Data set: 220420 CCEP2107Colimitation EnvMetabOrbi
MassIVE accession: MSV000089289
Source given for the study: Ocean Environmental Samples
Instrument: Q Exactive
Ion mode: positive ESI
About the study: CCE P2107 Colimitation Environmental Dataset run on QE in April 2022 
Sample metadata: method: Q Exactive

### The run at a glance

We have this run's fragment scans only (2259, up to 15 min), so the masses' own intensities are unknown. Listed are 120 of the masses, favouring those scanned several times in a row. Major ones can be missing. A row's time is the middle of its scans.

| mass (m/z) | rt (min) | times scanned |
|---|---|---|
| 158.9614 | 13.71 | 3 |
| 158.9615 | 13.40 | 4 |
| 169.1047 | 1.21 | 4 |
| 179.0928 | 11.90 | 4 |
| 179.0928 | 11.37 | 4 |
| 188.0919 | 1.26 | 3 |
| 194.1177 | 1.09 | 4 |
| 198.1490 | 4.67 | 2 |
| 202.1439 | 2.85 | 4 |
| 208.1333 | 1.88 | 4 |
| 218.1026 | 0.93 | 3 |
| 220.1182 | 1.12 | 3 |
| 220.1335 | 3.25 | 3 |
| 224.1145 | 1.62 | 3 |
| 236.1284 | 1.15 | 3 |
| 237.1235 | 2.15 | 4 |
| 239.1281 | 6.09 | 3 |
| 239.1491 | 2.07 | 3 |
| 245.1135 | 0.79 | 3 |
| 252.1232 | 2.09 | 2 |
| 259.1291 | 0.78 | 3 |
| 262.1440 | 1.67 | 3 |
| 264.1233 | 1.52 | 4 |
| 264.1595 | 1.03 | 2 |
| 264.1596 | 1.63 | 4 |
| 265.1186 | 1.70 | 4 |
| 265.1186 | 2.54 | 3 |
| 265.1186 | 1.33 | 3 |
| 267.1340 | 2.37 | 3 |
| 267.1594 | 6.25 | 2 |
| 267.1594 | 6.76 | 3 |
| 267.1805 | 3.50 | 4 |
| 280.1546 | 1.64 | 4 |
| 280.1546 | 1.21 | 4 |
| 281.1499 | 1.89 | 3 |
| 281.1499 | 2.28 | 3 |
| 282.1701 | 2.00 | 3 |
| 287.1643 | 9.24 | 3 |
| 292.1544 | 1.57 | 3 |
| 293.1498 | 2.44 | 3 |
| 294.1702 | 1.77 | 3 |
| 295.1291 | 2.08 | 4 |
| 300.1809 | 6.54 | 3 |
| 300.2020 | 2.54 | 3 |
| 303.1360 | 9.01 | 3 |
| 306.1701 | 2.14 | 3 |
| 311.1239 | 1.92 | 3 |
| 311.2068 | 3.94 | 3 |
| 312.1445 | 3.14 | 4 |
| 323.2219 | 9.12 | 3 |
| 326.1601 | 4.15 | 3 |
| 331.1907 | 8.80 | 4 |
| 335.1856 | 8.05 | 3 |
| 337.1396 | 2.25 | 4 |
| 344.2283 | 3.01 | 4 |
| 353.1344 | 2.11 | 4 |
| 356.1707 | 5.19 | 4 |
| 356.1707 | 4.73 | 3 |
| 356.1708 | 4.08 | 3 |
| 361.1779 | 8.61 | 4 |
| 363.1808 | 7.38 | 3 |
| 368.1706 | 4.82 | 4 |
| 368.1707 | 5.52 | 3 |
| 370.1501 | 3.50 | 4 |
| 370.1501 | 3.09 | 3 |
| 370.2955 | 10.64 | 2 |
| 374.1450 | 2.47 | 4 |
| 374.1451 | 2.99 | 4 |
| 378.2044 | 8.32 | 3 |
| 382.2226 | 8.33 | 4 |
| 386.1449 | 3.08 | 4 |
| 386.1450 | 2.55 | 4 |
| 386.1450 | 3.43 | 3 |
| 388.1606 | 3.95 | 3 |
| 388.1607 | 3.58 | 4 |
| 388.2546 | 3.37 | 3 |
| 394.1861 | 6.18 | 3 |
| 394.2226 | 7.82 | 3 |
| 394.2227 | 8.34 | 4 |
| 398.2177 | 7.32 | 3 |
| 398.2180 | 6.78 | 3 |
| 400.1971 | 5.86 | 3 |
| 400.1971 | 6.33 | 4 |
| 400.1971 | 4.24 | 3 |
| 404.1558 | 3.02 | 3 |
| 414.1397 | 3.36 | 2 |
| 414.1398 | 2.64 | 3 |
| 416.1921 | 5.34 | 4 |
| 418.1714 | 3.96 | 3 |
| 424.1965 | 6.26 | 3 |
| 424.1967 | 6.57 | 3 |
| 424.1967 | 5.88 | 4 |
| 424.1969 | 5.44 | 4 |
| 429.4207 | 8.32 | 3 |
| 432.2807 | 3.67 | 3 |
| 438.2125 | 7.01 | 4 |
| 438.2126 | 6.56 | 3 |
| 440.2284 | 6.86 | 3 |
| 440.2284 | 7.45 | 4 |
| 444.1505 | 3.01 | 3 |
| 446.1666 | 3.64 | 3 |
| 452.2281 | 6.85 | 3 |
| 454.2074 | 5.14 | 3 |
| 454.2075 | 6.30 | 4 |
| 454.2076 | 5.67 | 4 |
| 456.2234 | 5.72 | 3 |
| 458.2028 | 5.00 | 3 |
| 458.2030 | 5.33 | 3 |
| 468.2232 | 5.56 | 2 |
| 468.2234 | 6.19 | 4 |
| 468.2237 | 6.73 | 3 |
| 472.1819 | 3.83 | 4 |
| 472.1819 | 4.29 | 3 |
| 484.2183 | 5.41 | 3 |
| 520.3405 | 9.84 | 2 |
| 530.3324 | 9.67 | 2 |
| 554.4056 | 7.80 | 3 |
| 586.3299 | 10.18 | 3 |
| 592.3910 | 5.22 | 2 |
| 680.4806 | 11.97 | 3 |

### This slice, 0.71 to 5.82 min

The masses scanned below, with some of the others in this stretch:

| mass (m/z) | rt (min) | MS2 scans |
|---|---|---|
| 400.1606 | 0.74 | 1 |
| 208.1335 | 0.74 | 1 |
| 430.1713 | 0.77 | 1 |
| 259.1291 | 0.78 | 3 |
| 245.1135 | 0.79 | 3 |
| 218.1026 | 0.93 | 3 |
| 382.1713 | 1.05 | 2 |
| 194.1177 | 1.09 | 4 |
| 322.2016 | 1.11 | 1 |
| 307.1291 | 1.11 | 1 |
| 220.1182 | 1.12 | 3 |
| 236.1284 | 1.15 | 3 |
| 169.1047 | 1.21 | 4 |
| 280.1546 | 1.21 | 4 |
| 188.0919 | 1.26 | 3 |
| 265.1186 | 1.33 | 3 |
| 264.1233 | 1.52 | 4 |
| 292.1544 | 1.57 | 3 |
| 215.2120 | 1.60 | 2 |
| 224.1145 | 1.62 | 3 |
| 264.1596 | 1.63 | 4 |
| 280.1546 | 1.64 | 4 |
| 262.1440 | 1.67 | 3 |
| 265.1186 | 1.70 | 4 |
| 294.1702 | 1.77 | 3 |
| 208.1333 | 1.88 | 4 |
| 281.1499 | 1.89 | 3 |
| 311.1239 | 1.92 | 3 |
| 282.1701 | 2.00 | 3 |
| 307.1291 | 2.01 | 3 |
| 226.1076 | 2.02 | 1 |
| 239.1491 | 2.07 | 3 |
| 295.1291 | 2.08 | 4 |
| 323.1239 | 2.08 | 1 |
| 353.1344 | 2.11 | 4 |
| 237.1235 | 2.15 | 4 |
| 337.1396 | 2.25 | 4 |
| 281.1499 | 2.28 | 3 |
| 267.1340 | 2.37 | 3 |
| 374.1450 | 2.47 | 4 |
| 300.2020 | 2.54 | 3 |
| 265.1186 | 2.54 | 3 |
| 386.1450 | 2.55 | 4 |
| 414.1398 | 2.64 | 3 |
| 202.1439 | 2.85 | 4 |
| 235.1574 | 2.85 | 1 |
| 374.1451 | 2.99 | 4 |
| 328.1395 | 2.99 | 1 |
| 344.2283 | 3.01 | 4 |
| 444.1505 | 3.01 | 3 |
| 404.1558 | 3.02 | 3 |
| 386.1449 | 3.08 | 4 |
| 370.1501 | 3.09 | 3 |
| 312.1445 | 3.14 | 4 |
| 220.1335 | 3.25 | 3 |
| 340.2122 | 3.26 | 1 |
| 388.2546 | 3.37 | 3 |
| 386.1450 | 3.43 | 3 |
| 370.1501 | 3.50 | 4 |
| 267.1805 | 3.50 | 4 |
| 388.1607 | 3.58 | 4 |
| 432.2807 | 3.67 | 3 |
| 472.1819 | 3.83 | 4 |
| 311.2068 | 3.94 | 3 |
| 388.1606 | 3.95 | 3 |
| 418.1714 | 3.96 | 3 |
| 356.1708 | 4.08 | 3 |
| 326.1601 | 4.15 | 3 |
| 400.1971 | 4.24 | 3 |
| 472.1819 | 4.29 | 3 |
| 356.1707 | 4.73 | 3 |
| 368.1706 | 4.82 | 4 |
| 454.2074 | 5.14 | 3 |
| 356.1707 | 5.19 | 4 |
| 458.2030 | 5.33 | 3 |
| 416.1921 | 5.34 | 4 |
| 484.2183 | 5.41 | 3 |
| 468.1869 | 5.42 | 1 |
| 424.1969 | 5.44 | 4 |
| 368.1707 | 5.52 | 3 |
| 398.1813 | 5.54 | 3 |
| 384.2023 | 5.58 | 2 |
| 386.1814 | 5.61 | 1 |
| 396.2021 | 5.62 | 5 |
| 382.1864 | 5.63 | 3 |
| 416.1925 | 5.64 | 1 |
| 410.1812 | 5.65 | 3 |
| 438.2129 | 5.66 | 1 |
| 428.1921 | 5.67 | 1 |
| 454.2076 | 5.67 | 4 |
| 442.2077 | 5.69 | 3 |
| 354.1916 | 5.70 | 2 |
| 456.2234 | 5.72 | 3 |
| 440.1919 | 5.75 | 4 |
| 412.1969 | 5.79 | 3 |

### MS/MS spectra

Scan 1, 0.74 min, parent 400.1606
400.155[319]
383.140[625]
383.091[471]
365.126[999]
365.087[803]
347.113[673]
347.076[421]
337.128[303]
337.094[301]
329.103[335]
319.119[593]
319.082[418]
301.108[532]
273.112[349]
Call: Ion C18H26NO9+, likely [M+NH4]+ of C18H22O9; structure open. Confidence 0.96.
Peak formulas, by exact mass:
  m/z 347.113 C18H19O7+ (2 H2O + NH3 lost)
  m/z 329.103 C18H17O6+
  m/z 319.119 C17H19O6+
  m/z 319.082 C16H15O7+
  m/z 301.108 C17H17O5+
  m/z 273.112 C16H17O4+

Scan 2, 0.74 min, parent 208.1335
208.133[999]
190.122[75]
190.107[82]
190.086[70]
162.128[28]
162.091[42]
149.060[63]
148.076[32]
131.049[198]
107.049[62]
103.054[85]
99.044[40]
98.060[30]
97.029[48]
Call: Composition C12H18NO2+; not identified further. A better scan would help confirm this. Confidence 0.96.
Peak formulas, by exact mass:
  m/z 208.133 C12H18NO2+ precursor
  m/z 190.122 C12H16NO+ (H2O lost)
  m/z 162.128 C11H16N+ (CH2O2 lost)
  m/z 162.091 C10H12NO+ (C2H6O lost)
  m/z 149.060 C9H9O2+ (C3H9N lost)
  m/z 148.076 C9H10NO+ (C3H8O lost)
  m/z 131.049 C9H7O+
  m/z 107.049 C7H7O+ (C5H11NO lost)
  m/z 103.054 C8H7+ (C4H11NO2 lost)
  m/z 99.044 C5H7O2+ (C7H11N lost)
  m/z 98.060 C5H8NO+ (C7H10O lost)
  m/z 97.029 C5H5O2+ (C7H13N lost)

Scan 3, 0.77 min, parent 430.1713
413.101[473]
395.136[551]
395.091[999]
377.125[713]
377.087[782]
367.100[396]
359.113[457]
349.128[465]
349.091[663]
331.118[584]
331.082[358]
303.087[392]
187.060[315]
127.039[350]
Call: Ion C19H28NO10+, likely [M+NH4]+ of C19H24O10; structure open. Confidence 0.95.
Peak formulas, by exact mass:
  m/z 359.113 C19H19O7+
  m/z 349.128 C18H21O7+
  m/z 349.091 C17H17O8+
  m/z 331.118 C18H19O6+
  m/z 331.082 C17H15O7+
  m/z 303.087 C16H15O6+
  m/z 187.060 C8H11O5+
  m/z 127.039 C6H7O3+

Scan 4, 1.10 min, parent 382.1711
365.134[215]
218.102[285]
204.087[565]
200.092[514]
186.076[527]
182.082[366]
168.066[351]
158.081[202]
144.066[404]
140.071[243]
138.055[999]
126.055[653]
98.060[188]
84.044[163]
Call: Ion C15H28NO10+, likely [M+H]+ of C15H27NO10; structure open. Confidence 0.94. Likely class: Organooxygen compounds.
Peak formulas, by exact mass:
  m/z 218.102 C9H16NO5+ (C6H12O5 lost)
  m/z 204.087 C8H14NO5+ (C7H14O5 lost)
  m/z 200.092 C9H14NO4+ (C6H14O6 lost)
  m/z 186.076 C8H12NO4+ (C7H16O6 lost)
  m/z 182.082 C9H12NO3+
  m/z 168.066 C8H10NO3+
  m/z 158.081 C7H12NO3+
  m/z 144.066 C6H10NO3+
  m/z 140.071 C7H10NO2+
  m/z 138.055 C7H8NO2+
  m/z 126.055 C6H8NO2+
  m/z 98.060 C5H8NO+
  m/z 84.044 C4H6NO+

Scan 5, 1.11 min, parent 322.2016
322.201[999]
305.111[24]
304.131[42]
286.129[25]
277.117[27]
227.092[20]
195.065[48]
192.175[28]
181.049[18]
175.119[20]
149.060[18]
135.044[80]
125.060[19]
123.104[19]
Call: Composition C18H28NO4+; not identified further. Confidence 0.91.
Peak formulas, by exact mass:
  m/z 322.201 C18H28NO4+ precursor
  m/z 195.065 C10H11O4+ (C8H17N lost)
  m/z 192.175 C13H22N+ (C5H6O4 lost)
  m/z 181.049 C9H9O4+ (C9H19N lost)
  m/z 149.060 C9H9O2+ (C9H19NO2 lost)
  m/z 135.044 C8H7O2+ (C10H21NO2 lost)
  m/z 125.060 C7H9O2+ (C11H19NO2 lost)

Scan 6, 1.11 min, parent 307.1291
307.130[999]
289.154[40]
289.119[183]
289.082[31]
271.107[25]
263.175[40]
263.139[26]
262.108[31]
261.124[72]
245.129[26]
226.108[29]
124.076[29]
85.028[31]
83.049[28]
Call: Composition C15H19N2O5+; not identified further. Confidence 1.00.
Peak formulas, by exact mass:
  m/z 307.130 C15H19N2O5+ precursor
  m/z 289.119 C15H17N2O4+ (H2O lost)
  m/z 271.107 C15H15N2O3+ (2 H2O lost)
  m/z 263.139 C14H19N2O3+ (CO2 lost)
  m/z 262.108 C14H16NO4+ (CH3NO lost)
  m/z 261.124 C14H17N2O3+ (CH2O2 lost)
  m/z 245.129 C14H17N2O2+ (CH2O3 lost)
  m/z 226.108 C11H16NO4+ (C4H3NO lost)
  m/z 124.076 C7H10NO+ (C8H9NO4 lost)
  m/z 85.028 C4H5O2+
  m/z 83.049 C5H7O+

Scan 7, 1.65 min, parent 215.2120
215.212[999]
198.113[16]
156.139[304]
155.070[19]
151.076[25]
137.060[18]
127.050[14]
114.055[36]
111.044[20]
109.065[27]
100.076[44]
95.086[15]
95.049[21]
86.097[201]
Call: Ion C12H27N2O+, likely [M+H]+ of C12H26N2O; structure open. Confidence 0.88.
Peak formulas, by exact mass:
  m/z 215.212 C12H27N2O+ precursor
  m/z 156.139 C9H18NO+ (C3H9N lost)
  m/z 109.065 C7H9O+
  m/z 100.076 C5H10NO+ (C7H17N lost)
  m/z 95.086 C7H11+
  m/z 95.049 C6H7O+
  m/z 86.097 C5H12N+ (C7H15NO lost)

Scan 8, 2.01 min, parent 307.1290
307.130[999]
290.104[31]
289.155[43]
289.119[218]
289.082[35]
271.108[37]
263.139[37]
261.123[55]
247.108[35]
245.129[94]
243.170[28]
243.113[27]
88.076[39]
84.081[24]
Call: Composition C15H19N2O5+; not identified further. Confidence 1.00.
Peak formulas, by exact mass:
  m/z 307.130 C15H19N2O5+ precursor
  m/z 290.104 C15H16NO5+ (NH3 lost)
  m/z 289.119 C15H17N2O4+ (H2O lost)
  m/z 271.108 C15H15N2O3+ (2 H2O lost)
  m/z 263.139 C14H19N2O3+ (CO2 lost)
  m/z 261.123 C14H17N2O3+ (CH2O2 lost)
  m/z 247.108 C13H15N2O3+ (C2H4O2 lost)
  m/z 245.129 C14H17N2O2+ (CH2O3 lost)
  m/z 243.113 C14H15N2O2+ (CH2O2 + H2O lost)
  m/z 88.076 C4H10NO+
  m/z 84.081 C5H10N+

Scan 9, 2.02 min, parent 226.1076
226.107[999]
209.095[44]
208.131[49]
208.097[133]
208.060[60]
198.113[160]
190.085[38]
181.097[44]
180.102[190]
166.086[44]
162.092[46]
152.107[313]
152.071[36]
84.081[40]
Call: Ion C11H16NO4+, likely [M+H]+ of C11H15NO4; structure open. Confidence 0.89.
Peak formulas, by exact mass:
  m/z 226.107 C11H16NO4+ precursor
  m/z 208.097 C11H14NO3+ (H2O lost)
  m/z 198.113 C10H16NO3+ (CO lost)
  m/z 180.102 C10H14NO2+ (CH2O2 lost)
  m/z 166.086 C9H12NO2+ (C2H4O2 lost)
  m/z 162.092 C10H12NO+ (CH2O2 + H2O lost)
  m/z 152.107 C9H14NO+ (C2H2O3 lost)
  m/z 152.071 C8H10NO2+ (C3H6O2 lost)
  m/z 84.081 C5H10N+ (C6H6O4 lost)

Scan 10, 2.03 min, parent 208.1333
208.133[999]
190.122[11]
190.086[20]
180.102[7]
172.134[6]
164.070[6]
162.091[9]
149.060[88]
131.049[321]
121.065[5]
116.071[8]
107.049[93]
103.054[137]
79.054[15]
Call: Composition C12H18NO2+; not identified further. Confidence 1.00.
Peak formulas, by exact mass:
  m/z 208.133 C12H18NO2+ precursor
  m/z 149.060 C9H9O2+ (C3H9N lost)
  m/z 131.049 C9H7O+
  m/z 107.049 C7H7O+ (C5H11NO lost)
  m/z 103.054 C8H7+ (C4H11NO2 lost)
  m/z 79.054 C6H7+ (C6H11NO2 lost)

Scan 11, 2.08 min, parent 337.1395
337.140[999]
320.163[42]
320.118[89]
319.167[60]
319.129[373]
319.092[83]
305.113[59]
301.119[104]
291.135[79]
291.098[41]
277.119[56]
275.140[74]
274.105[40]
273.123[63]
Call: Ion C16H21N2O6+, likely [M+H]+ of C16H20N2O6; structure open. Confidence 0.77.
Peak formulas, by exact mass:
  m/z 337.140 C16H21N2O6+ precursor
  m/z 319.129 C16H19N2O5+ (H2O lost)
  m/z 305.113 C15H17N2O5+ (CH4O lost)
  m/z 301.119 C16H17N2O4+ (2 H2O lost)
  m/z 291.135 C15H19N2O4+ (CH2O2 lost)
  m/z 291.098 C14H15N2O5+ (C2H6O lost)
  m/z 277.119 C14H17N2O4+ (C2H4O2 lost)
  m/z 275.140 C15H19N2O3+ (CH2O3 lost)
  m/z 273.123 C15H17N2O3+ (CH2O2 + H2O lost)

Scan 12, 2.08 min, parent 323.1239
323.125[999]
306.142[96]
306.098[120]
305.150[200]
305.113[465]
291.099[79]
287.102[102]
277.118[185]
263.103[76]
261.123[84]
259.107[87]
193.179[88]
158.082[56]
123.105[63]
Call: Composition C15H19N2O6+; not identified further. Confidence 0.99.
Peak formulas, by exact mass:
  m/z 323.125 C15H19N2O6+ precursor
  m/z 306.098 C15H16NO6+ (NH3 lost)
  m/z 305.113 C15H17N2O5+ (H2O lost)
  m/z 291.099 C14H15N2O5+ (CH4O lost)
  m/z 287.102 C15H15N2O4+ (2 H2O lost)
  m/z 277.118 C14H17N2O4+ (CH2O2 lost)
  m/z 263.103 C13H15N2O4+ (C2H4O2 lost)
  m/z 261.123 C14H17N2O3+ (CH2O3 lost)
  m/z 158.082 C7H12NO3+ (C8H7NO3 lost)

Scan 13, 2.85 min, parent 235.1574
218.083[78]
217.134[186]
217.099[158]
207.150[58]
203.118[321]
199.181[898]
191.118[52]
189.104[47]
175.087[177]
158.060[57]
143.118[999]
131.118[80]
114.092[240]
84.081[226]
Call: Mass differences fit HCl to 199.181. By mass alone: 143.118 C7H15N2O+, 131.118 C6H15N2O+, 114.092 C6H12NO+, 84.081 C5H10N+.

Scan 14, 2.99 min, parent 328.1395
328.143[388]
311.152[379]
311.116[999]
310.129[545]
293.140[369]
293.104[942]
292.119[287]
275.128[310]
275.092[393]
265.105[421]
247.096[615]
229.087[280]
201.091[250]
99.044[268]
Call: Composition C15H22NO7+; not identified further. Confidence 1.00.
Peak formulas, by exact mass:
  m/z 328.143 C15H22NO7+ precursor
  m/z 310.129 C15H20NO6+ (H2O lost)
  m/z 292.119 C15H18NO5+ (2 H2O lost)
  m/z 275.092 C15H15O5+ (2 H2O + NH3 lost)
  m/z 247.096 C14H15O4+
  m/z 229.087 C14H13O3+
  m/z 201.091 C13H13O2+
  m/z 99.044 C5H7O2+

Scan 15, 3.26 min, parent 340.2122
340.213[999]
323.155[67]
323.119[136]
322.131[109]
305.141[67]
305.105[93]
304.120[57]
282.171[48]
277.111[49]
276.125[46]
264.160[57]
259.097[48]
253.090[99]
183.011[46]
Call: Tentative composition C18H30NO5+. This spectrum alone may not be enough to confirm it.

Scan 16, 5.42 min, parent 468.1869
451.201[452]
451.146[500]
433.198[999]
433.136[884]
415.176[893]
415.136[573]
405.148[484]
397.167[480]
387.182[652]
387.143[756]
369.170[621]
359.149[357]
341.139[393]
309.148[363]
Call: Tentative composition C22H30NO10+. Confidence 0.65.
Peak formulas, by exact mass:
  m/z 387.143 C21H23O7+
  m/z 359.149 C20H23O6+ (C2H7NO4 lost)
  m/z 341.139 C20H21O5+
  m/z 309.148 C20H21O3+

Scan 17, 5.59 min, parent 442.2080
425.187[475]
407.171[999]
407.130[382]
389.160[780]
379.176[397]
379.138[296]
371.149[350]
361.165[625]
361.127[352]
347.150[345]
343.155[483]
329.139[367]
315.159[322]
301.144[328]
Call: Ion C21H32NO9+, likely [M+NH4]+ of C21H28O9; structure open. Confidence 0.99.
Peak formulas, by exact mass:
  m/z 407.171 C21H27O8+ (H2O + NH3 lost)
  m/z 389.160 C21H25O7+ (2 H2O + NH3 lost)
  m/z 379.176 C20H27O7+ (CH5NO2 lost)
  m/z 371.149 C21H23O6+
  m/z 361.165 C20H25O6+
  m/z 347.150 C19H23O6+
  m/z 343.155 C20H23O5+
  m/z 329.139 C19H21O5+
  m/z 315.159 C19H23O4+
  m/z 301.144 C18H21O4+

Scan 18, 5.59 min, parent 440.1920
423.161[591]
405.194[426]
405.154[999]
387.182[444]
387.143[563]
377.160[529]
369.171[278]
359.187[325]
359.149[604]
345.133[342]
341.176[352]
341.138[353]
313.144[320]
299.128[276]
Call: Ion C21H30NO9+, likely [M+NH4]+ of C21H26O9; structure open. Confidence 0.98.
Peak formulas, by exact mass:
  m/z 405.154 C21H25O8+ (H2O + NH3 lost)
  m/z 387.143 C21H23O7+ (2 H2O + NH3 lost)
  m/z 377.160 C20H25O7+ (CH5NO2 lost)
  m/z 359.149 C20H23O6+
  m/z 345.133 C19H21O6+
  m/z 341.138 C20H21O5+
  m/z 313.144 C19H21O4+
  m/z 299.128 C18H19O4+

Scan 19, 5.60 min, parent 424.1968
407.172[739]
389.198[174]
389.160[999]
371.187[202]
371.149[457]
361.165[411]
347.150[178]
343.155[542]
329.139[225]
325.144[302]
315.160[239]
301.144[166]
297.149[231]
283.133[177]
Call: Ion C21H30NO8+, likely [M+NH4]+ of C21H26O8; structure open. Confidence 0.95.
Peak formulas, by exact mass:
  m/z 389.160 C21H25O7+ (H2O + NH3 lost)
  m/z 371.149 C21H23O6+ (2 H2O + NH3 lost)
  m/z 361.165 C20H25O6+ (CH5NO2 lost)
  m/z 347.150 C19H23O6+ (C2H7NO2 lost)
  m/z 343.155 C20H23O5+
  m/z 329.139 C19H21O5+
  m/z 325.144 C20H21O4+
  m/z 315.160 C19H23O4+ (C2H7NO4 lost)
  m/z 301.144 C18H21O4+ (C3H9NO4 lost)
  m/z 297.149 C19H21O3+
  m/z 283.133 C18H19O3+

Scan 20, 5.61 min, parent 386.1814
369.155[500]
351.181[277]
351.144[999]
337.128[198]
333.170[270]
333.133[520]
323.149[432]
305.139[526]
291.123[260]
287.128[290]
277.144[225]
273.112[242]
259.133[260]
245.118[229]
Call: Ion C18H28NO8+, likely [M+NH4]+ of C18H24O8; structure open. Confidence 0.98.
Peak formulas, by exact mass:
  m/z 369.155 C18H25O8+ (NH3 lost)
  m/z 351.144 C18H23O7+ (H2O + NH3 lost)
  m/z 337.128 C17H21O7+
  m/z 333.133 C18H21O6+ (2 H2O + NH3 lost)
  m/z 323.149 C17H23O6+ (CH5NO2 lost)
  m/z 305.139 C17H21O5+
  m/z 291.123 C16H19O5+
  m/z 287.128 C17H19O4+
  m/z 277.144 C16H21O4+ (C2H7NO4 lost)
  m/z 273.112 C16H17O4+
  m/z 259.133 C16H19O3+
  m/z 245.118 C15H17O3+

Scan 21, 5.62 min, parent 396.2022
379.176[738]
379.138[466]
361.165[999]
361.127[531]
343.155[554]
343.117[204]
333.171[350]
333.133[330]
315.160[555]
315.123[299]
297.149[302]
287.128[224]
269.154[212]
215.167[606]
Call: Composition C20H30NO7+; not identified further. Confidence 1.00.
Peak formulas, by exact mass:
  m/z 379.176 C20H27O7+ (NH3 lost)
  m/z 361.165 C20H25O6+ (H2O + NH3 lost)
  m/z 343.155 C20H23O5+ (2 H2O + NH3 lost)
  m/z 333.171 C19H25O5+ (CH5NO2 lost)
  m/z 333.133 C18H21O6+
  m/z 315.160 C19H23O4+
  m/z 315.123 C18H19O5+
  m/z 297.149 C19H21O3+
  m/z 287.128 C17H19O4+
  m/z 269.154 C18H21O2+
  m/z 215.167 C15H21N+•

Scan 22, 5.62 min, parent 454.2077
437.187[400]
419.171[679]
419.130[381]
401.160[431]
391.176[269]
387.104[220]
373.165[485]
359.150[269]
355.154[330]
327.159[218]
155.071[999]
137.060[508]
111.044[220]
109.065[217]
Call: Ion C22H32NO9+, likely [M+NH4]+ of C22H28O9; structure open. Confidence 0.99.
Peak formulas, by exact mass:
  m/z 419.171 C22H27O8+ (H2O + NH3 lost)
  m/z 401.160 C22H25O7+ (2 H2O + NH3 lost)
  m/z 391.176 C21H27O7+ (CH5NO2 lost)
  m/z 373.165 C21H25O6+
  m/z 359.150 C20H23O6+
  m/z 355.154 C21H23O5+
  m/z 327.159 C20H23O4+
  m/z 155.071 C8H11O3+
  m/z 137.060 C8H9O2+
  m/z 111.044 C6H7O2+
  m/z 109.065 C7H9O+

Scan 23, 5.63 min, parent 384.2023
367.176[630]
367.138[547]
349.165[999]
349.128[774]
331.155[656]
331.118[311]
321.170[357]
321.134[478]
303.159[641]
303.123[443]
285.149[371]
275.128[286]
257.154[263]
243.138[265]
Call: Ion C19H30NO7+, likely [M+NH4]+ of C19H26O7; structure open. Confidence 0.99.
Peak formulas, by exact mass:
  m/z 367.176 C19H27O7+ (NH3 lost)
  m/z 349.165 C19H25O6+ (H2O + NH3 lost)
  m/z 331.155 C19H23O5+ (2 H2O + NH3 lost)
  m/z 321.170 C18H25O5+ (CH5NO2 lost)
  m/z 321.134 C17H21O6+
  m/z 303.159 C18H23O4+
  m/z 303.123 C17H19O5+
  m/z 285.149 C18H21O3+
  m/z 275.128 C16H19O4+
  m/z 257.154 C17H21O2+
  m/z 243.138 C16H19O2+

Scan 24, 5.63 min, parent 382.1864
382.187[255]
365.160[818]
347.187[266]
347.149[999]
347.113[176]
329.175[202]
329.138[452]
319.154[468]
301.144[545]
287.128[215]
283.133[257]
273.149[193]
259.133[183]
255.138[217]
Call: Ion C19H28NO7+, likely [M+NH4]+ of C19H24O7; structure open. Confidence 0.98.
Peak formulas, by exact mass:
  m/z 382.187 C19H28NO7+ precursor
  m/z 365.160 C19H25O7+ (NH3 lost)
  m/z 347.149 C19H23O6+ (H2O + NH3 lost)
  m/z 329.138 C19H21O5+ (2 H2O + NH3 lost)
  m/z 319.154 C18H23O5+ (CH5NO2 lost)
  m/z 301.144 C18H21O4+
  m/z 287.128 C17H19O4+
  m/z 283.133 C18H19O3+
  m/z 273.149 C17H21O3+ (C2H7NO4 lost)
  m/z 259.133 C16H19O3+ (C3H9NO4 lost)
  m/z 255.138 C17H19O2+

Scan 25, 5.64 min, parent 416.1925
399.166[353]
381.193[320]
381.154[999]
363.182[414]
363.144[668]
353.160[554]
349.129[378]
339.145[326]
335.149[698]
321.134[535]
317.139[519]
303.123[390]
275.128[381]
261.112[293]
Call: Ion C19H30NO9+, likely [M+NH4]+ of C19H26O9; structure open. Confidence 0.98.
Peak formulas, by exact mass:
  m/z 399.166 C19H27O9+ (NH3 lost)
  m/z 381.154 C19H25O8+ (H2O + NH3 lost)
  m/z 363.144 C19H23O7+ (2 H2O + NH3 lost)
  m/z 353.160 C18H25O7+ (CH5NO2 lost)
  m/z 349.129 C18H21O7+
  m/z 339.145 C17H23O7+ (C2H7NO2 lost)
  m/z 335.149 C18H23O6+
  m/z 321.134 C17H21O6+
  m/z 317.139 C18H21O5+
  m/z 303.123 C17H19O5+
  m/z 275.128 C16H19O4+

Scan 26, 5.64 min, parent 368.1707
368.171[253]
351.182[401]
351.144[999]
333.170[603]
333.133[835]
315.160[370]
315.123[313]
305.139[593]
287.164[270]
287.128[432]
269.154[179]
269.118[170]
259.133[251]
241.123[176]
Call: Ion C18H26NO7+, likely [M+NH4]+ of C18H22O7; structure open. Confidence 0.98.
Peak formulas, by exact mass:
  m/z 368.171 C18H26NO7+ precursor
  m/z 351.144 C18H23O7+ (NH3 lost)
  m/z 333.133 C18H21O6+ (H2O + NH3 lost)
  m/z 315.123 C18H19O5+ (2 H2O + NH3 lost)
  m/z 305.139 C17H21O5+ (CH5NO2 lost)
  m/z 287.128 C17H19O4+
  m/z 269.118 C17H17O3+
  m/z 259.133 C16H19O3+ (C2H7NO4 lost)
  m/z 241.123 C16H17O2+

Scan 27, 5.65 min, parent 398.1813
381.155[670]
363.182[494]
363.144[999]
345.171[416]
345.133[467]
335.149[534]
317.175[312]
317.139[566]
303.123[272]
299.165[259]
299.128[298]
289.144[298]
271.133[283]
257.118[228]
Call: Ion C19H28NO8+, likely [M+NH4]+ of C19H24O8; structure open. Confidence 0.98.
Peak formulas, by exact mass:
  m/z 381.155 C19H25O8+ (NH3 lost)
  m/z 363.144 C19H23O7+ (H2O + NH3 lost)
  m/z 345.133 C19H21O6+ (2 H2O + NH3 lost)
  m/z 335.149 C18H23O6+ (CH5NO2 lost)
  m/z 317.139 C18H21O5+
  m/z 303.123 C17H19O5+
  m/z 299.128 C18H19O4+
  m/z 289.144 C17H21O4+ (C2H7NO4 lost)
  m/z 271.133 C17H19O3+
  m/z 257.118 C16H17O3+

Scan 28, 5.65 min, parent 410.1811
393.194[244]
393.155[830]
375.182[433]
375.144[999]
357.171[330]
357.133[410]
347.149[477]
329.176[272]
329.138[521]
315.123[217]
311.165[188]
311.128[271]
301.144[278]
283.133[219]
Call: Ion C20H28NO8+, likely [M+NH4]+ of C20H24O8; structure open. Confidence 0.96.
Peak formulas, by exact mass:
  m/z 393.155 C20H25O8+ (NH3 lost)
  m/z 375.144 C20H23O7+ (H2O + NH3 lost)
  m/z 357.133 C20H21O6+ (2 H2O + NH3 lost)
  m/z 347.149 C19H23O6+ (CH5NO2 lost)
  m/z 329.138 C19H21O5+
  m/z 315.123 C18H19O5+
  m/z 311.128 C19H19O4+
  m/z 301.144 C18H21O4+ (C2H7NO4 lost)
  m/z 283.133 C18H19O3+

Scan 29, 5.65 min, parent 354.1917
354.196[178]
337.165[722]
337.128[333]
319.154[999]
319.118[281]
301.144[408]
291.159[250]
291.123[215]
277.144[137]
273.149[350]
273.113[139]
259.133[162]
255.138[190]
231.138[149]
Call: Ion C18H28NO6+, likely [M+NH4]+ of C18H24O6; structure open. Confidence 0.97.
Peak formulas, by exact mass:
  m/z 354.196 C18H28NO6+ precursor
  m/z 337.165 C18H25O6+ (NH3 lost)
  m/z 319.154 C18H23O5+ (H2O + NH3 lost)
  m/z 301.144 C18H21O4+ (2 H2O + NH3 lost)
  m/z 291.159 C17H23O4+ (CH5NO2 lost)
  m/z 291.123 C16H19O5+
  m/z 277.144 C16H21O4+ (C2H7NO2 lost)
  m/z 273.149 C17H21O3+
  m/z 273.113 C16H17O4+
  m/z 259.133 C16H19O3+
  m/z 255.138 C17H19O2+
  m/z 231.138 C15H19O2+ (C3H9NO4 lost)

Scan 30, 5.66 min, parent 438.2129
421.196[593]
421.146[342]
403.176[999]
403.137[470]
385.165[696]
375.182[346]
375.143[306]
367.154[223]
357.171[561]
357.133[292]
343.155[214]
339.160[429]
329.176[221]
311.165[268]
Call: Ion C22H32NO8+, likely [M+NH4]+ of C22H28O8; structure open. Confidence 0.95.
Peak formulas, by exact mass:
  m/z 403.176 C22H27O7+ (H2O + NH3 lost)
  m/z 385.165 C22H25O6+ (2 H2O + NH3 lost)
  m/z 367.154 C22H23O5+
  m/z 357.171 C21H25O5+
  m/z 357.133 C20H21O6+
  m/z 343.155 C20H23O5+
  m/z 339.160 C21H23O4+
  m/z 329.176 C20H25O4+ (C2H7NO4 lost)
  m/z 311.165 C20H23O3+

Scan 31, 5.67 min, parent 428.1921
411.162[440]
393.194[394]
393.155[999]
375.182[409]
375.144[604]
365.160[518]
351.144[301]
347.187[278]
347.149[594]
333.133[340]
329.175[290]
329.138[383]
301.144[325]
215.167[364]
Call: Composition C20H30NO9+; not identified further. Confidence 1.00.
Peak formulas, by exact mass:
  m/z 393.155 C20H25O8+ (H2O + NH3 lost)
  m/z 375.144 C20H23O7+ (2 H2O + NH3 lost)
  m/z 365.160 C19H25O7+ (CH5NO2 lost)
  m/z 351.144 C18H23O7+ (C2H7NO2 lost)
  m/z 347.149 C19H23O6+
  m/z 333.133 C18H21O6+
  m/z 329.138 C19H21O5+
  m/z 301.144 C18H21O4+
  m/z 215.167 C15H21N+•

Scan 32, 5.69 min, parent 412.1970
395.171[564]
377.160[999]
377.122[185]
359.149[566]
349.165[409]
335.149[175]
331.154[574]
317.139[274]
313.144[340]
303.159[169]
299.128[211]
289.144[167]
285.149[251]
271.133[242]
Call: Ion C20H30NO8+, likely [M+NH4]+ of C20H26O8; structure open. Confidence 0.99.
Peak formulas, by exact mass:
  m/z 395.171 C20H27O8+ (NH3 lost)
  m/z 377.160 C20H25O7+ (H2O + NH3 lost)
  m/z 359.149 C20H23O6+ (2 H2O + NH3 lost)
  m/z 349.165 C19H25O6+ (CH5NO2 lost)
  m/z 335.149 C18H23O6+ (C2H7NO2 lost)
  m/z 331.154 C19H23O5+
  m/z 317.139 C18H21O5+
  m/z 313.144 C19H21O4+
  m/z 303.159 C18H23O4+ (C2H7NO4 lost)
  m/z 299.128 C18H19O4+
  m/z 289.144 C17H21O4+ (C3H9NO4 lost)
  m/z 285.149 C18H21O3+
  m/z 271.133 C17H19O3+

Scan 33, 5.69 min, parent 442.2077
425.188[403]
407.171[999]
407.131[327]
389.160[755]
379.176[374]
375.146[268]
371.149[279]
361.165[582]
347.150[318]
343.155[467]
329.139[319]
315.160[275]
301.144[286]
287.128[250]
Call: Ion C21H32NO9+, likely [M+NH4]+ of C21H28O9; structure open. Confidence 0.99.
Peak formulas, by exact mass:
  m/z 407.171 C21H27O8+ (H2O + NH3 lost)
  m/z 389.160 C21H25O7+ (2 H2O + NH3 lost)
  m/z 379.176 C20H27O7+ (CH5NO2 lost)
  m/z 371.149 C21H23O6+
  m/z 361.165 C20H25O6+
  m/z 347.150 C19H23O6+
  m/z 343.155 C20H23O5+
  m/z 329.139 C19H21O5+
  m/z 315.160 C19H23O4+
  m/z 301.144 C18H21O4+

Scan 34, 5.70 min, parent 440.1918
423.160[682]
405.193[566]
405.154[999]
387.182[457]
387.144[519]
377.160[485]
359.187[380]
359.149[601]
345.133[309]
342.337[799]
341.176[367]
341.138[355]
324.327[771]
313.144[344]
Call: Ion C21H30NO9+, likely [M+NH4]+ of C21H26O9; structure open. Confidence 0.97.
Peak formulas, by exact mass:
  m/z 405.154 C21H25O8+ (H2O + NH3 lost)
  m/z 387.144 C21H23O7+ (2 H2O + NH3 lost)
  m/z 377.160 C20H25O7+ (CH5NO2 lost)
  m/z 359.149 C20H23O6+
  m/z 345.133 C19H21O6+
  m/z 341.138 C20H21O5+
  m/z 313.144 C19H21O4+

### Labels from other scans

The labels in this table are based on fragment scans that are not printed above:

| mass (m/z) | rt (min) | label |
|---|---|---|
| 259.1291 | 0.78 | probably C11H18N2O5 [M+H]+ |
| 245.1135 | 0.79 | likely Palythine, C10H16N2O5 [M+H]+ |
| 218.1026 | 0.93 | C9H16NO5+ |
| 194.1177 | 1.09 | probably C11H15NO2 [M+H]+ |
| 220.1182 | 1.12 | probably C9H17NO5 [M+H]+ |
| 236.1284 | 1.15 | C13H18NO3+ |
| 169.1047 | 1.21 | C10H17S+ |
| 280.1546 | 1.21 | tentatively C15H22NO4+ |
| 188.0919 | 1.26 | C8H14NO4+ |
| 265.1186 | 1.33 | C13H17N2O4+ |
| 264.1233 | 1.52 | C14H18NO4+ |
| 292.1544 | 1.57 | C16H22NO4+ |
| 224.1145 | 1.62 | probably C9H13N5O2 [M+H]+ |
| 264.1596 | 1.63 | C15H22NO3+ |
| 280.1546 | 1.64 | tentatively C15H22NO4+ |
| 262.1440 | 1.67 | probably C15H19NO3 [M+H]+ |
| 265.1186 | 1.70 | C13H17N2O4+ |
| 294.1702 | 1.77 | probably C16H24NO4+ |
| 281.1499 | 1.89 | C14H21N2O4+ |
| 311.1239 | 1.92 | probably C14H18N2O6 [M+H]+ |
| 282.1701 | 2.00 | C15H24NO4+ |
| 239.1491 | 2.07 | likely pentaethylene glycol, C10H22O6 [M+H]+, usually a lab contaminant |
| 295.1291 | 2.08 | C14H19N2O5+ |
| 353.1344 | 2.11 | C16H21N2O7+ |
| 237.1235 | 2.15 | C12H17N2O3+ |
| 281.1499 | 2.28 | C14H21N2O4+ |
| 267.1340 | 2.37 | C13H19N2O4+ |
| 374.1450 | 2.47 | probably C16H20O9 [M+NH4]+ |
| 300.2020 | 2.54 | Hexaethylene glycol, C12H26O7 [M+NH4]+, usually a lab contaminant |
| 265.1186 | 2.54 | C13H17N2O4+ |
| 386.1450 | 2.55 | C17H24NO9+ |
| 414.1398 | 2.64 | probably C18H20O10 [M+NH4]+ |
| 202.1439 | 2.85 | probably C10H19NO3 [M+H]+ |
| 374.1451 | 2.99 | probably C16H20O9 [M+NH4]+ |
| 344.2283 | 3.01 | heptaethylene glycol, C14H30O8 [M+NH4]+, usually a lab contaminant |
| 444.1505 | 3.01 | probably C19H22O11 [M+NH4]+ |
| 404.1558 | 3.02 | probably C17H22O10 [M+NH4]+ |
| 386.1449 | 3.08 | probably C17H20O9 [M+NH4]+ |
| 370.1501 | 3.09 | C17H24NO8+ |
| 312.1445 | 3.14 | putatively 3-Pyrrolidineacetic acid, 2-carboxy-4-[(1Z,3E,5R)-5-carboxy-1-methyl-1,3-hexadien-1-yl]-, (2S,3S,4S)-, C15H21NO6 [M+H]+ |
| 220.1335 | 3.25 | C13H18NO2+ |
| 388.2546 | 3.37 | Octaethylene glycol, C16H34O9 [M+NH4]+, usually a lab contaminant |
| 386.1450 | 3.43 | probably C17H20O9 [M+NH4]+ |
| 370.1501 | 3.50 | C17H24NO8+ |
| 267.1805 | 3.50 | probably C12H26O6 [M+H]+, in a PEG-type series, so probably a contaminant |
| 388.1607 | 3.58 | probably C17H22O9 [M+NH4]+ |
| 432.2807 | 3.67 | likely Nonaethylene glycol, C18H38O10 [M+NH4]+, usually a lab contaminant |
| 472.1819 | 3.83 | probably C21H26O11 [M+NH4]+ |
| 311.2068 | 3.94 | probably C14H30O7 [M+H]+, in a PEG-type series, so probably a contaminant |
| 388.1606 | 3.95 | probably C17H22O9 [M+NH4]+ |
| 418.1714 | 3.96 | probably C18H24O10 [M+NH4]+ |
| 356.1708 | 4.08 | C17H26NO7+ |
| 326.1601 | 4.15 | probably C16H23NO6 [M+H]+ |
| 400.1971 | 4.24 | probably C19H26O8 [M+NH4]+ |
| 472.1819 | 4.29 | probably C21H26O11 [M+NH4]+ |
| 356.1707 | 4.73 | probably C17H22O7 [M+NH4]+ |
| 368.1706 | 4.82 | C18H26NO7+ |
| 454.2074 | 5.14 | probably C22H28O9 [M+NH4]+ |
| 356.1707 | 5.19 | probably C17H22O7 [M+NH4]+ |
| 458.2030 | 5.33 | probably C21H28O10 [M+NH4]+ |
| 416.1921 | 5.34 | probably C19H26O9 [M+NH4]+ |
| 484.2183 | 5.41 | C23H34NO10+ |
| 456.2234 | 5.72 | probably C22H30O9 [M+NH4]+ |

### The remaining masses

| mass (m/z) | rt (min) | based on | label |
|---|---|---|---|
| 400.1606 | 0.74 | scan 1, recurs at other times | probably C18H22O9 [M+NH4]+ (perhaps background, or a peak's tail) |
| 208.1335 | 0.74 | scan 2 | probably C12H18NO2+ |
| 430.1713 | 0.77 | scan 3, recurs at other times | probably C19H24O10 [M+NH4]+ (perhaps background, or a peak's tail) |
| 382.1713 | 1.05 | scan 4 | probably C15H27NO10 [M+H]+ |
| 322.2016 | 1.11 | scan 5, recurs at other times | C18H28NO4+ (perhaps background, or a peak's tail) |
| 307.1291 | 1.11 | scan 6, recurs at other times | C15H19N2O5+ (perhaps background, or a peak's tail) |
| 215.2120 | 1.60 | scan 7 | probably C12H26N2O [M+H]+ |
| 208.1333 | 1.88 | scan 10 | C12H18NO2+ |
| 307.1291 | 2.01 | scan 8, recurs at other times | C15H19N2O5+ (perhaps background, or a peak's tail) |
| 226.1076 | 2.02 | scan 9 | probably C11H15NO4 [M+H]+ |
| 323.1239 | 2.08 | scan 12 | C15H19N2O6+ |
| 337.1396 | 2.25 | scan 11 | probably C16H20N2O6 [M+H]+ |
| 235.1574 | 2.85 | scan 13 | no label |
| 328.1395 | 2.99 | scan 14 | C15H22NO7+ |
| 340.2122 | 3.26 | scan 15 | tentatively C18H30NO5+ |
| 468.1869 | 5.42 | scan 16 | tentatively C22H30NO10+ |
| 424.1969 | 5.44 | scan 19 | probably C21H26O8 [M+NH4]+ |
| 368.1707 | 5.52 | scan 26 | probably C18H22O7 [M+NH4]+ |
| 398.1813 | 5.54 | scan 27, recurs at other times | probably C19H24O8 [M+NH4]+ (perhaps background, or a peak's tail) |
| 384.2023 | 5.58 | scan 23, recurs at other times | probably C19H26O7 [M+NH4]+ (perhaps background, or a peak's tail) |
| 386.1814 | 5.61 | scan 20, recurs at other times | probably C18H24O8 [M+NH4]+ (perhaps background, or a peak's tail) |
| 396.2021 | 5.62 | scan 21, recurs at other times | C20H30NO7+ (perhaps background, or a peak's tail) |
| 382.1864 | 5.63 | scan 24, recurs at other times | probably C19H24O7 [M+NH4]+ (perhaps background, or a peak's tail) |
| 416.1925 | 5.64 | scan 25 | probably C19H26O9 [M+NH4]+ |
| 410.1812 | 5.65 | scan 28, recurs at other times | probably C20H24O8 [M+NH4]+ (perhaps background, or a peak's tail) |
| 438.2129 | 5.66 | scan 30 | probably C22H28O8 [M+NH4]+ |
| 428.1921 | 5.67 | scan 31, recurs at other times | C20H30NO9+ (perhaps background, or a peak's tail) |
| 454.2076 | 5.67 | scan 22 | probably C22H28O9 [M+NH4]+ |
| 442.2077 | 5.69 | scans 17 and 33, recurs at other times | probably C21H28O9 [M+NH4]+ (perhaps background, or a peak's tail) |
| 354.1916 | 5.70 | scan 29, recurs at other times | probably C18H24O6 [M+NH4]+ (perhaps background, or a peak's tail) |
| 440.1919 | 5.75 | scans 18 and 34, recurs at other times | probably C21H26O9 [M+NH4]+ (perhaps background, or a peak's tail) |
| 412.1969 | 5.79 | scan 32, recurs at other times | probably C20H26O8 [M+NH4]+ (perhaps background, or a peak's tail) |